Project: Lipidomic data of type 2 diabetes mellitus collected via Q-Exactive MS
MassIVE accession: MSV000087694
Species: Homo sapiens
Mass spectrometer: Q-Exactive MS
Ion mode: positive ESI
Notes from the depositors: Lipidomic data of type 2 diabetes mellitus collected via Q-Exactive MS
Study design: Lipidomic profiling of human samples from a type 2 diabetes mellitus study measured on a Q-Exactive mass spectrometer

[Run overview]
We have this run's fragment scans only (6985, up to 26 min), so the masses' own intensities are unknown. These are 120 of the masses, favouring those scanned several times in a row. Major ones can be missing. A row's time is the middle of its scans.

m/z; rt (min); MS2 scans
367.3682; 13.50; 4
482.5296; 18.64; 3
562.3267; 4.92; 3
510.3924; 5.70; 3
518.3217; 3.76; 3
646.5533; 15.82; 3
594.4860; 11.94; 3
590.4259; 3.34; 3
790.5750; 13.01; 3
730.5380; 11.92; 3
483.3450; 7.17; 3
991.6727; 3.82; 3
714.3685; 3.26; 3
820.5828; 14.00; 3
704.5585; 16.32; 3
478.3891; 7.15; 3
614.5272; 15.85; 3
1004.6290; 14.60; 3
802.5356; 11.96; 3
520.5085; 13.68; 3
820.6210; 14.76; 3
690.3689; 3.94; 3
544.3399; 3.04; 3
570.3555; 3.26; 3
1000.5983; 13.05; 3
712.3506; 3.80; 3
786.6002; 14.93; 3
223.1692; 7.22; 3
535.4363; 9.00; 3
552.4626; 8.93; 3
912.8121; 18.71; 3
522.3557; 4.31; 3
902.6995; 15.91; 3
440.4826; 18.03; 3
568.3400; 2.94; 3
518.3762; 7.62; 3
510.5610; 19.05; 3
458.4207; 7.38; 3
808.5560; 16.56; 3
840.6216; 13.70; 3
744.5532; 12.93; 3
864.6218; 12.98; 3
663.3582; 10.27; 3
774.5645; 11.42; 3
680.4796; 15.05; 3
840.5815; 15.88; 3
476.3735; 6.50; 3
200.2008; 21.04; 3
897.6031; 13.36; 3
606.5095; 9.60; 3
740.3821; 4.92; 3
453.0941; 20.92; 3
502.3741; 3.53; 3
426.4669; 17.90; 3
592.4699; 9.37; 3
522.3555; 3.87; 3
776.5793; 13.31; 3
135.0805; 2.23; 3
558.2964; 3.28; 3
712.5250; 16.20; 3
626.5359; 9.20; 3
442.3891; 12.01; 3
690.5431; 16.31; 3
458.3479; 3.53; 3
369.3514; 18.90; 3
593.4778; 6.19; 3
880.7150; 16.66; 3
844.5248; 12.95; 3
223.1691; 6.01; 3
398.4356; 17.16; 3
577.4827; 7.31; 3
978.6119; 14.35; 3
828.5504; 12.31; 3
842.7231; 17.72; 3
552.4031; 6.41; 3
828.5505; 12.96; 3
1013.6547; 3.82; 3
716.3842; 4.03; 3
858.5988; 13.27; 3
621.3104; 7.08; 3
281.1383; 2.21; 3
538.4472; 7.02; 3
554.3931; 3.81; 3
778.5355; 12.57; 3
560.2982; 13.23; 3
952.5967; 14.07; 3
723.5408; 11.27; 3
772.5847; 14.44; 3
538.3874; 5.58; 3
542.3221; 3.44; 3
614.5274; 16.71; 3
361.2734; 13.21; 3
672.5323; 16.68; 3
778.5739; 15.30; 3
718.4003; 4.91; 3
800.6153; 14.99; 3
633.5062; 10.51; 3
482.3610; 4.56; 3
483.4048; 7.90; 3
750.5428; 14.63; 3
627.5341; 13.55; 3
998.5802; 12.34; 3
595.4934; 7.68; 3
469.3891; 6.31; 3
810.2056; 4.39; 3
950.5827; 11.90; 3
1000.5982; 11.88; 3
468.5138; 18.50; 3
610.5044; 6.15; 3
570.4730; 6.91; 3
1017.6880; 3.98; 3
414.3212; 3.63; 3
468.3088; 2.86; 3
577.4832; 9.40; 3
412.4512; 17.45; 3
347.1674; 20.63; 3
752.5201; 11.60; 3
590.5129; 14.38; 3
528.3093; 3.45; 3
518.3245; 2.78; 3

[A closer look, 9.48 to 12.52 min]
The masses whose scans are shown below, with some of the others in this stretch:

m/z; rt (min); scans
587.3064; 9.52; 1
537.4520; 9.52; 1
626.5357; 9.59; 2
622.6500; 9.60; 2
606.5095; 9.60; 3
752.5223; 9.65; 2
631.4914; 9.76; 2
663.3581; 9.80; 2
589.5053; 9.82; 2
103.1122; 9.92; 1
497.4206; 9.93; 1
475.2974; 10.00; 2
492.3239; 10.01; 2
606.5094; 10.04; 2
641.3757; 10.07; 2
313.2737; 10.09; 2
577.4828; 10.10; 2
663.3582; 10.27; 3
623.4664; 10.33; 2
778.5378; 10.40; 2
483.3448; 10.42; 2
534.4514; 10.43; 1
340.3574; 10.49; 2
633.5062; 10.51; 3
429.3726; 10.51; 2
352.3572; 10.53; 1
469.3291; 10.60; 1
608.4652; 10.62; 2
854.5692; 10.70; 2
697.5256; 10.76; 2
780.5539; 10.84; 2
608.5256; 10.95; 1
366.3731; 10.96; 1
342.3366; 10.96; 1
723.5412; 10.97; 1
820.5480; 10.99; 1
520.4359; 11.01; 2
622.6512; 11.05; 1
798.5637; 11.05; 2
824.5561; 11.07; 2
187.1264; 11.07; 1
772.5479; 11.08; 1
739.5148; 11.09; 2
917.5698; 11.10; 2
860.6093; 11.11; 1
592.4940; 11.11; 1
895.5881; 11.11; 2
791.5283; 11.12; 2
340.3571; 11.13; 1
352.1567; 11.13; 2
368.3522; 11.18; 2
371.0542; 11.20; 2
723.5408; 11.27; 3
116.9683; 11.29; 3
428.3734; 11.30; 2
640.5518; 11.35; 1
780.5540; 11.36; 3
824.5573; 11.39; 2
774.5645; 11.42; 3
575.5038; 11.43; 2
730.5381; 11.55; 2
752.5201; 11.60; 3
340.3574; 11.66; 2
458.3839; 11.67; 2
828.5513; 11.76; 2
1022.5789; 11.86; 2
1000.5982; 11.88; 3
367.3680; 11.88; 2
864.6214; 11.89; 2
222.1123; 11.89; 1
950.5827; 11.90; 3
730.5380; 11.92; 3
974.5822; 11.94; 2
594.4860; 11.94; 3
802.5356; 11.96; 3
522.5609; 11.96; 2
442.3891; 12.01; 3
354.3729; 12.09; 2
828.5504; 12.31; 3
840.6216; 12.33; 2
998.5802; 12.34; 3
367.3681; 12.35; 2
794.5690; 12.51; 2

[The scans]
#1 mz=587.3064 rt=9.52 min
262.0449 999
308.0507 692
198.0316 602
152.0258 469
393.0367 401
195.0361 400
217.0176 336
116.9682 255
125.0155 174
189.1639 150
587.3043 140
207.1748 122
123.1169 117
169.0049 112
By mass alone: 123.1169 C9H15+.

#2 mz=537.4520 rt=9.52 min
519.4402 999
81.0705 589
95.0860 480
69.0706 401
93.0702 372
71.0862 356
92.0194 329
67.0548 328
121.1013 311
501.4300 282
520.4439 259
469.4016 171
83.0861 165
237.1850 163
Best ion formula, uncertain: C33H61O5+. Estimated probability 0.53.
Fragment ions:
  m/z 67.0548 C5H7+
  m/z 69.0706 C5H9+
  m/z 71.0862 C5H11+
  m/z 81.0705 C6H9+
  m/z 83.0861 C6H11+
  m/z 93.0702 C7H9+
  m/z 95.0860 C7H11+
  m/z 121.1013 C9H13+
  m/z 237.1850 C15H25O2+

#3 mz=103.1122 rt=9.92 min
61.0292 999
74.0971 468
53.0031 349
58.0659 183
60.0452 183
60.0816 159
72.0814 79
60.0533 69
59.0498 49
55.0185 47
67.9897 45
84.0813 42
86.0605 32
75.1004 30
By mass alone: 74.0971 C4H12N+, 72.0814 C4H10N+.

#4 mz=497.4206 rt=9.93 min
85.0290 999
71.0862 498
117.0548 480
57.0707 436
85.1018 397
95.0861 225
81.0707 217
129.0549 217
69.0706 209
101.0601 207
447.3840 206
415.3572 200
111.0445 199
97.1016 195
Tentative formulas, best first: C30H57O5+ 0.81. The first would be C30H56O5 as [M+H]+. If C30H57O5+: fragment formulas: 447.3840 C29H51O3+, 415.3572 C28H47O2+, 129.0549 C6H9O3+, 117.0548 C5H9O3+, 111.0445 C6H7O2+, 101.0601 C5H9O2+, 97.1016 C7H13+, 95.0861 C7H11+, 85.1018 C6H13+, 85.0290 C4H5O2+, 81.0707 C6H9+, 71.0862 C5H11+, 69.0706 C5H9+, 57.0707 C4H9+.

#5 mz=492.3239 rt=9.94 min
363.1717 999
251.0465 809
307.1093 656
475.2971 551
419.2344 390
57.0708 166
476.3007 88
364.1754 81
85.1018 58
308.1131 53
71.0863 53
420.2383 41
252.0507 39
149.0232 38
The ion is C28H47NO4P+.

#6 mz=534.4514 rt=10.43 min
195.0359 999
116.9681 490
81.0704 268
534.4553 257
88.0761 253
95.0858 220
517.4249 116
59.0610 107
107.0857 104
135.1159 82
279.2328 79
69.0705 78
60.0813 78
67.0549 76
Best ion formula, uncertain: C33H60NO4+.

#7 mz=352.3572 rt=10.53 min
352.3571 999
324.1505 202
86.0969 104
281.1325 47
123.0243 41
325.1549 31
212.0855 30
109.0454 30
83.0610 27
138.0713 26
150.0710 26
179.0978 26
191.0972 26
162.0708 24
By mass alone: 86.0969 C5H12N+, 83.0610 C4H7N2+.

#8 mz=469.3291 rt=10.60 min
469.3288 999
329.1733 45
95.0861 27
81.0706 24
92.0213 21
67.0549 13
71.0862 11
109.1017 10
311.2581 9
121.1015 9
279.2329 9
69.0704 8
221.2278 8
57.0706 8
C28H46NaO4+; most likely C28H46O4 as [M+Na]+. No structure assigned. Estimated probability 0.76. Class: Benzene and substituted derivatives. This scan alone may not settle the call.
Fragment ions:
  m/z 57.0706 C4H9+
  m/z 67.0549 C5H7+
  m/z 69.0704 C5H9+
  m/z 71.0862 C5H11+
  m/z 81.0706 C6H9+
  m/z 95.0861 C7H11+
  m/z 109.1017 C8H13+
  m/z 121.1015 C9H13+
  m/z 221.2278 C16H29+
  m/z 279.2329 C18H31O2+ (loss of C10H15NaO2)
  m/z 329.1733 C18H26NaO4+ (loss of C10H20)
  m/z 469.3288 precursor
Ranked candidates for C28H46O4 [M+Na]+:
  bis(2-propylheptyl) benzene-1,2-dicarboxylate, CCCCCC(CCC)COC(=O)c1ccccc1C(=O)OCC(CCC)CCCCC, p=0.13
  Didecyl phthalate, CCCCCCCCCCOC(=O)c1ccccc1C(=O)OCCCCCCCCCC, p=0.04
  bis(4-methyl-2-propylhexyl) benzene-1,2-dicarboxylate, CCCC(COC(=O)c1ccccc1C(=O)OCC(CCC)CC(C)CC)CC(C)CC, p=0.04
  bis(2-ethyloctyl) benzene-1,2-dicarboxylate, CCCCCCC(CC)COC(=O)c1ccccc1C(=O)OCC(CC)CCCCCC, p=0.04
  not listed, p=0.75

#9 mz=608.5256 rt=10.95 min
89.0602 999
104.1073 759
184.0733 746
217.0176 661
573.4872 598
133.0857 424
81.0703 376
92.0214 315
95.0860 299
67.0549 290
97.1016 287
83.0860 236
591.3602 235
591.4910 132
By mass alone: 104.1073 C5H14NO+, 97.1016 C7H13+, 95.0860 C7H11+, 89.0602 C4H9O2+, 83.0860 C6H11+, 81.0703 C6H9+, 67.0549 C5H7+.

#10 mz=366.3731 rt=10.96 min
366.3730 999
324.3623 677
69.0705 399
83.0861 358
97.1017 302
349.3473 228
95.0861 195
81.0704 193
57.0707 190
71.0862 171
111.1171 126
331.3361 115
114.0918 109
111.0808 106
The ion is C24H48NO+. Estimated probability 1.00.
Fragment ions:
  m/z 57.0707 C4H9+
  m/z 69.0705 C5H9+
  m/z 71.0862 C5H11+
  m/z 81.0704 C6H9+
  m/z 83.0861 C6H11+
  m/z 95.0861 C7H11+
  m/z 97.1017 C7H13+
  m/z 111.0808 C7H11O+
  m/z 111.1171 C8H15+
  m/z 114.0918 C6H12NO+
  m/z 331.3361 C24H43+ (loss of H2O + NH3)
  m/z 349.3473 C24H45O+ (loss of NH3)
  m/z 366.3730 precursor

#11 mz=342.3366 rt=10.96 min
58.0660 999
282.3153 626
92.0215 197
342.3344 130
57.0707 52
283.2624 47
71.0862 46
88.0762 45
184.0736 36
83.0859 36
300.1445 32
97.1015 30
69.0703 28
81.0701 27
C21H44NO2+; most likely C21H43NO2 as [M+H]+. No structure assigned. Estimated probability 0.86.
Fragment ions:
  m/z 57.0707 C4H9+
  m/z 58.0660 C3H8N+
  m/z 71.0862 C5H11+
  m/z 88.0762 C4H10NO+
  m/z 342.3344 precursor

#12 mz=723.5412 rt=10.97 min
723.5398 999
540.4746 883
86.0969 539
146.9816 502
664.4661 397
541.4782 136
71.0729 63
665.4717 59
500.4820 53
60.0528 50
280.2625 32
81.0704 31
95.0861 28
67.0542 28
The ion is C39H77N2NaO6P+.

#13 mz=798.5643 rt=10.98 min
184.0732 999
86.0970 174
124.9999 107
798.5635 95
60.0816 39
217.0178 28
[M+H]+ of PC 36:4;O, C44H80NO9P. Estimated probability 0.97.
Fragment ions:
  m/z 86.0970 C5H12N+
  m/z 124.9999 C2H6O4P+
  m/z 184.0732 C5H15NO4P+
  m/z 798.5635 precursor

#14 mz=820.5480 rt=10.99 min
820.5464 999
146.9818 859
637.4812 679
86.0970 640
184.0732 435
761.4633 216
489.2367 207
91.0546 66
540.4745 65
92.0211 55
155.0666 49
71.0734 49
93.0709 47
Appears at about the same time as scan 13, and the two masses fit one molecule, C44H80NO9P, as [M+H]+ there and [M+Na]+ here. So this ion is probably C44H80NNaO9P+.
Fragment ions:
  m/z 86.0970 C5H12N+
  m/z 91.0546 C7H7+
  m/z 93.0709 C7H9+
  m/z 146.9818 C2H5NaO4P+
  m/z 820.5464 precursor

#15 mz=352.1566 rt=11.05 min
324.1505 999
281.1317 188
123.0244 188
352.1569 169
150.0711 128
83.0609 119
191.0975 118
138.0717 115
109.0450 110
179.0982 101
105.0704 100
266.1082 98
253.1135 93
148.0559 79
By mass alone: 105.0704 C8H9+, 83.0609 C4H7N2+.

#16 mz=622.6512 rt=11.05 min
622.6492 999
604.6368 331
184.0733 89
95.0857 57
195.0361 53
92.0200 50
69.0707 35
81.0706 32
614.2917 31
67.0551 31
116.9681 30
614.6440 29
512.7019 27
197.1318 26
Best ion formula, uncertain: C41H84NO2+. This scan alone may not settle the call.

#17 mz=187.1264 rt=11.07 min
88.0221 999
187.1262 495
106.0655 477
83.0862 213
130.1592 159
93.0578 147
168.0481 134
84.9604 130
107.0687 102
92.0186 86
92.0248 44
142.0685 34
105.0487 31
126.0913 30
[M+H]+ of C9H18N2S; a weak lead is 3-cyclohexyl-1,1-dimethylthiourea, CN(C)C(=S)NC1CCCCC1 or something close to it. Estimated probability 0.52.
Fragment ions:
  m/z 83.0862 C6H11+ (loss of C3H8N2S)
  m/z 88.0221 C3H6NS+ (loss of C6H13N)
  m/z 93.0578 C6H7N+•
  m/z 187.1262 precursor
Ranked candidates for C9H18N2S [M+H]+:
  3-cyclohexyl-1,1-dimethylthiourea, CN(C)C(=S)NC1CCCCC1, p=0.36
  not listed, p=0.64

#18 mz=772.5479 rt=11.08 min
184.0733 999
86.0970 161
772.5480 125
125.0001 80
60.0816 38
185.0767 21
Likely the lipid PC 34:3;O (C42H78NO9P, [M+H]+). Estimated probability 0.87.
Fragment ions:
  m/z 86.0970 C5H12N+
  m/z 125.0001 C2H6O4P+
  m/z 184.0733 C5H15NO4P+
  m/z 772.5480 precursor

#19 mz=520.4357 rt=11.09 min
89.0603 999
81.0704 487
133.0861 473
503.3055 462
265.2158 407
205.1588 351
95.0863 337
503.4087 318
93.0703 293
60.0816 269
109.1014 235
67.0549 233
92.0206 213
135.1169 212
Best ion formula, uncertain: C32H58NO4+. Estimated probability 0.70.
Fragment ions:
  m/z 67.0549 C5H7+
  m/z 81.0704 C6H9+
  m/z 93.0703 C7H9+
  m/z 95.0863 C7H11+
  m/z 109.1014 C8H13+
  m/z 135.1169 C10H15+
  m/z 205.1588 C14H21O+

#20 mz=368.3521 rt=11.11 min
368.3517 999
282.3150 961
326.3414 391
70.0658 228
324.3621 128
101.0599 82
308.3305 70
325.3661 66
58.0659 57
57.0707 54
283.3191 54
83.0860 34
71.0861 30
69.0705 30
The ion is C23H46NO2+.

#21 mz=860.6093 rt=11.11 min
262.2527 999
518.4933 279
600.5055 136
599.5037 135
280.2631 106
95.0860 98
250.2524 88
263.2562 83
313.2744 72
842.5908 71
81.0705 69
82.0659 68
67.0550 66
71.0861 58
The ion is C46H86NO13+.

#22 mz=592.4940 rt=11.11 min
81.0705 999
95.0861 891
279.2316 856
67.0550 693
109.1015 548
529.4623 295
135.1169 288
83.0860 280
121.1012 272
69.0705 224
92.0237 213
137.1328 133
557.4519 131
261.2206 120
C36H66NO5+; most likely C36H62O5 as [M+NH4]+. No structure assigned. Estimated probability 0.87.
Fragment ions:
  m/z 67.0550 C5H7+
  m/z 69.0705 C5H9+
  m/z 81.0705 C6H9+
  m/z 83.0860 C6H11+
  m/z 95.0861 C7H11+
  m/z 109.1015 C8H13+
  m/z 121.1012 C9H13+
  m/z 135.1169 C10H15+
  m/z 137.1328 C10H17+
  m/z 529.4623 C35H61O3+ (loss of CH5NO2)

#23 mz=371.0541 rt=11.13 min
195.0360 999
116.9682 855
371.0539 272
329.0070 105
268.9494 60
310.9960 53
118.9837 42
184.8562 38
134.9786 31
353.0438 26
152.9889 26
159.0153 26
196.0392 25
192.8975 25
Reads as metal adduct ion. Estimated probability 0.78.

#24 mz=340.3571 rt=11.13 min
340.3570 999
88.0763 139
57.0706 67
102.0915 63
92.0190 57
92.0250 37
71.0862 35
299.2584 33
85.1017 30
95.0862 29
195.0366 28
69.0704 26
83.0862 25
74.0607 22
[M+H]+ of C22H45NO; a weak lead is Docosanamide, CCCCCCCCCCCCCCCCCCCCCC(N)=O or something close to it. Estimated probability 0.61. Class: Fatty Acyls.
Fragment ions:
  m/z 57.0706 C4H9+
  m/z 69.0704 C5H9+
  m/z 71.0862 C5H11+
  m/z 74.0607 C3H8NO+
  m/z 83.0862 C6H11+
  m/z 85.1017 C6H13+
  m/z 88.0763 C4H10NO+
  m/z 95.0862 C7H11+
  m/z 102.0915 C5H12NO+
  m/z 340.3570 precursor

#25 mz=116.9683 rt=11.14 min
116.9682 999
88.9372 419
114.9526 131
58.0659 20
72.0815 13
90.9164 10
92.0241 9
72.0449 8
Reads as inorganic or metal-containing ion. Estimated probability 0.80.

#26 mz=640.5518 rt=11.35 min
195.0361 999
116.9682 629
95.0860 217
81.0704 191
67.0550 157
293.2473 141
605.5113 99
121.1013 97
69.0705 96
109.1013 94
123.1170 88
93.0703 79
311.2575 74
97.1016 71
By mass alone: 123.1170 C9H15+, 121.1013 C9H13+, 109.1013 C8H13+, 97.1016 C7H13+, 95.0860 C7H11+, 93.0703 C7H9+, 81.0704 C6H9+, 69.0705 C5H9+, 67.0550 C5H7+.

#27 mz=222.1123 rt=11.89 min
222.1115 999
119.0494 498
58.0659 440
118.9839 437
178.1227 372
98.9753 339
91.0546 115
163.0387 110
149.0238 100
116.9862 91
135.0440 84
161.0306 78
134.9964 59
Precursor loses CO2 to 178.1227, C3H9N to 163.0387. By mass alone: 91.0546 C7H7+.

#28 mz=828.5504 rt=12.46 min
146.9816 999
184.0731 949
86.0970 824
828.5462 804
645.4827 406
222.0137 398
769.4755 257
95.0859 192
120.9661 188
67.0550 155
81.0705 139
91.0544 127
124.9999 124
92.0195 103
By mass alone: 95.0859 C7H11+, 91.0544 C7H7+, 86.0970 C5H12N+, 81.0705 C6H9+, 67.0550 C5H7+.

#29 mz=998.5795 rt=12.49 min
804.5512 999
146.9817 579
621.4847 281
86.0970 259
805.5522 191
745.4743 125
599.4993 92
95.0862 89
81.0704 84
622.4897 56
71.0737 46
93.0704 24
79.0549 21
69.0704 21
By mass alone: 95.0862 C7H11+, 86.0970 C5H12N+, 81.0704 C6H9+.

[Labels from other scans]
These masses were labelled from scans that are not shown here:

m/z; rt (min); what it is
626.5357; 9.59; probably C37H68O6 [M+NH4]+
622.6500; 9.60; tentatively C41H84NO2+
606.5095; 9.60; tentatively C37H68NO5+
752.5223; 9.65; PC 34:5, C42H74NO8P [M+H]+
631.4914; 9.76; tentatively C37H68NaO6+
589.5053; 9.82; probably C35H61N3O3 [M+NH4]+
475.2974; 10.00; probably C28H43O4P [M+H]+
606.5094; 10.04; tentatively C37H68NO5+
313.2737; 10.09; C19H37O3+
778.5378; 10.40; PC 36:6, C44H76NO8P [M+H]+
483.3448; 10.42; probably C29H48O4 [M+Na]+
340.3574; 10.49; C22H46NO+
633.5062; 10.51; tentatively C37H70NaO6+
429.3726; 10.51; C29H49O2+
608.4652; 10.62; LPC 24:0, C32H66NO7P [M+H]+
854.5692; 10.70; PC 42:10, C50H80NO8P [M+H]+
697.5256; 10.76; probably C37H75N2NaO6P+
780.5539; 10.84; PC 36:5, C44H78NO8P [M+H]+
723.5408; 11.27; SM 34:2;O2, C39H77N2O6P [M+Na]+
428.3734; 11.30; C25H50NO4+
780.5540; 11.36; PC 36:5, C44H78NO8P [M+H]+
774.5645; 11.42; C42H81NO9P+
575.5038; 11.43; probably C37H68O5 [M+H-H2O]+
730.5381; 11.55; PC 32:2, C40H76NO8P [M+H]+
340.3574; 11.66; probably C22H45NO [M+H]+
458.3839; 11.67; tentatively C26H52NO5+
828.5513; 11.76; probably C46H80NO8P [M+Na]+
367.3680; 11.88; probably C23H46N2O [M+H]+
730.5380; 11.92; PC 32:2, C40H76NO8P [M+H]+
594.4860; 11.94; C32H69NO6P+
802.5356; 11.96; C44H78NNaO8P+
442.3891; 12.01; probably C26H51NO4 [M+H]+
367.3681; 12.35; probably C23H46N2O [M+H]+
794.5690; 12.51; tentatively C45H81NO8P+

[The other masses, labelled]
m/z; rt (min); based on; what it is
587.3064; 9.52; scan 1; unknown
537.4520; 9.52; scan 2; tentatively C33H61O5+
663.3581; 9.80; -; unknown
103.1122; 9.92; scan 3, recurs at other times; unknown (perhaps background, or a peak's tail)
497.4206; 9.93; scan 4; unknown
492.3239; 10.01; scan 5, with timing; probably [M+NH4]+ of the molecule that gives 475.2974 (C28H43O4P)
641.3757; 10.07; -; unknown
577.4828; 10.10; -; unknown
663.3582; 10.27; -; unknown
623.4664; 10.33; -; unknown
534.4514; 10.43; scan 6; tentatively C33H60NO4+
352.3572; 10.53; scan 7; unknown
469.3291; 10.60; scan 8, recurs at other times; probably C28H46O4 [M+Na]+ (perhaps background, or a peak's tail)
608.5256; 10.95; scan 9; unknown
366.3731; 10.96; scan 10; C24H48NO+
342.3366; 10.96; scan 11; probably C21H43NO2 [M+H]+
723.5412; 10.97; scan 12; probably C39H77N2NaO6P+
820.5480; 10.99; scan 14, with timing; probably [M+Na]+ of the molecule that gives 798.5637 (PC 36:4;O)
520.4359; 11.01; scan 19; tentatively C32H58NO4+
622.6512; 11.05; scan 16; tentatively C41H84NO2+
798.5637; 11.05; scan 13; PC 36:4;O, C44H80NO9P [M+H]+
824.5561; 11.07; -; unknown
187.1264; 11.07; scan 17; tentatively 3-cyclohexyl-1,1-dimethylthiourea or an isomer, C9H18N2S [M+H]+
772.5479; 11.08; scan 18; likely PC 34:3;O, C42H78NO9P [M+H]+
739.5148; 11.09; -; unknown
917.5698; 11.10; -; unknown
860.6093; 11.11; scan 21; probably C46H86NO13+
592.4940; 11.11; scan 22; probably C36H62O5 [M+NH4]+
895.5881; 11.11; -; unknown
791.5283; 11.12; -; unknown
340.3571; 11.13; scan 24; tentatively Docosanamide or an isomer, C22H45NO [M+H]+, usually a lab contaminant
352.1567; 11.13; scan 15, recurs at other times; unknown (perhaps background, or a peak's tail)
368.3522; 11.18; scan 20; probably C23H46NO2+
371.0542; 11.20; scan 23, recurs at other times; probably a metal adduct ion (perhaps background, or a peak's tail)
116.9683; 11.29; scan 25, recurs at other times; probably an inorganic or metal-containing ion (perhaps background, or a peak's tail)
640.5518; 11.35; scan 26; unknown
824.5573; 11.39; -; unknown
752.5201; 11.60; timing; probably [M+Na]+ of the molecule that gives 730.5381 (PC 32:2)
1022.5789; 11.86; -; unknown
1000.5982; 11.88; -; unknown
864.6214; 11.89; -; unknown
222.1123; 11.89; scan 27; unknown
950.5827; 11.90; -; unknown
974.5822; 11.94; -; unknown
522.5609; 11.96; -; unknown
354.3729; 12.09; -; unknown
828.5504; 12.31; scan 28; unknown
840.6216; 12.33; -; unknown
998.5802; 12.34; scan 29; unknown

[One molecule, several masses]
- At 10.00 min, 2 masses probably come from one molecule, C28H43O4P: 475.2974 [M+H]+ and 492.3239 [M+NH4]+.
- At 11.05 min, 2 masses probably come from one molecule, PC 36:4;O (C44H80NO9P): 798.5637 [M+H]+ and 820.5480 [M+Na]+.
- At 11.55 min, 2 masses probably come from one molecule, PC 32:2 (C40H76NO8P): 730.5381 [M+H]+ and 752.5201 [M+Na]+.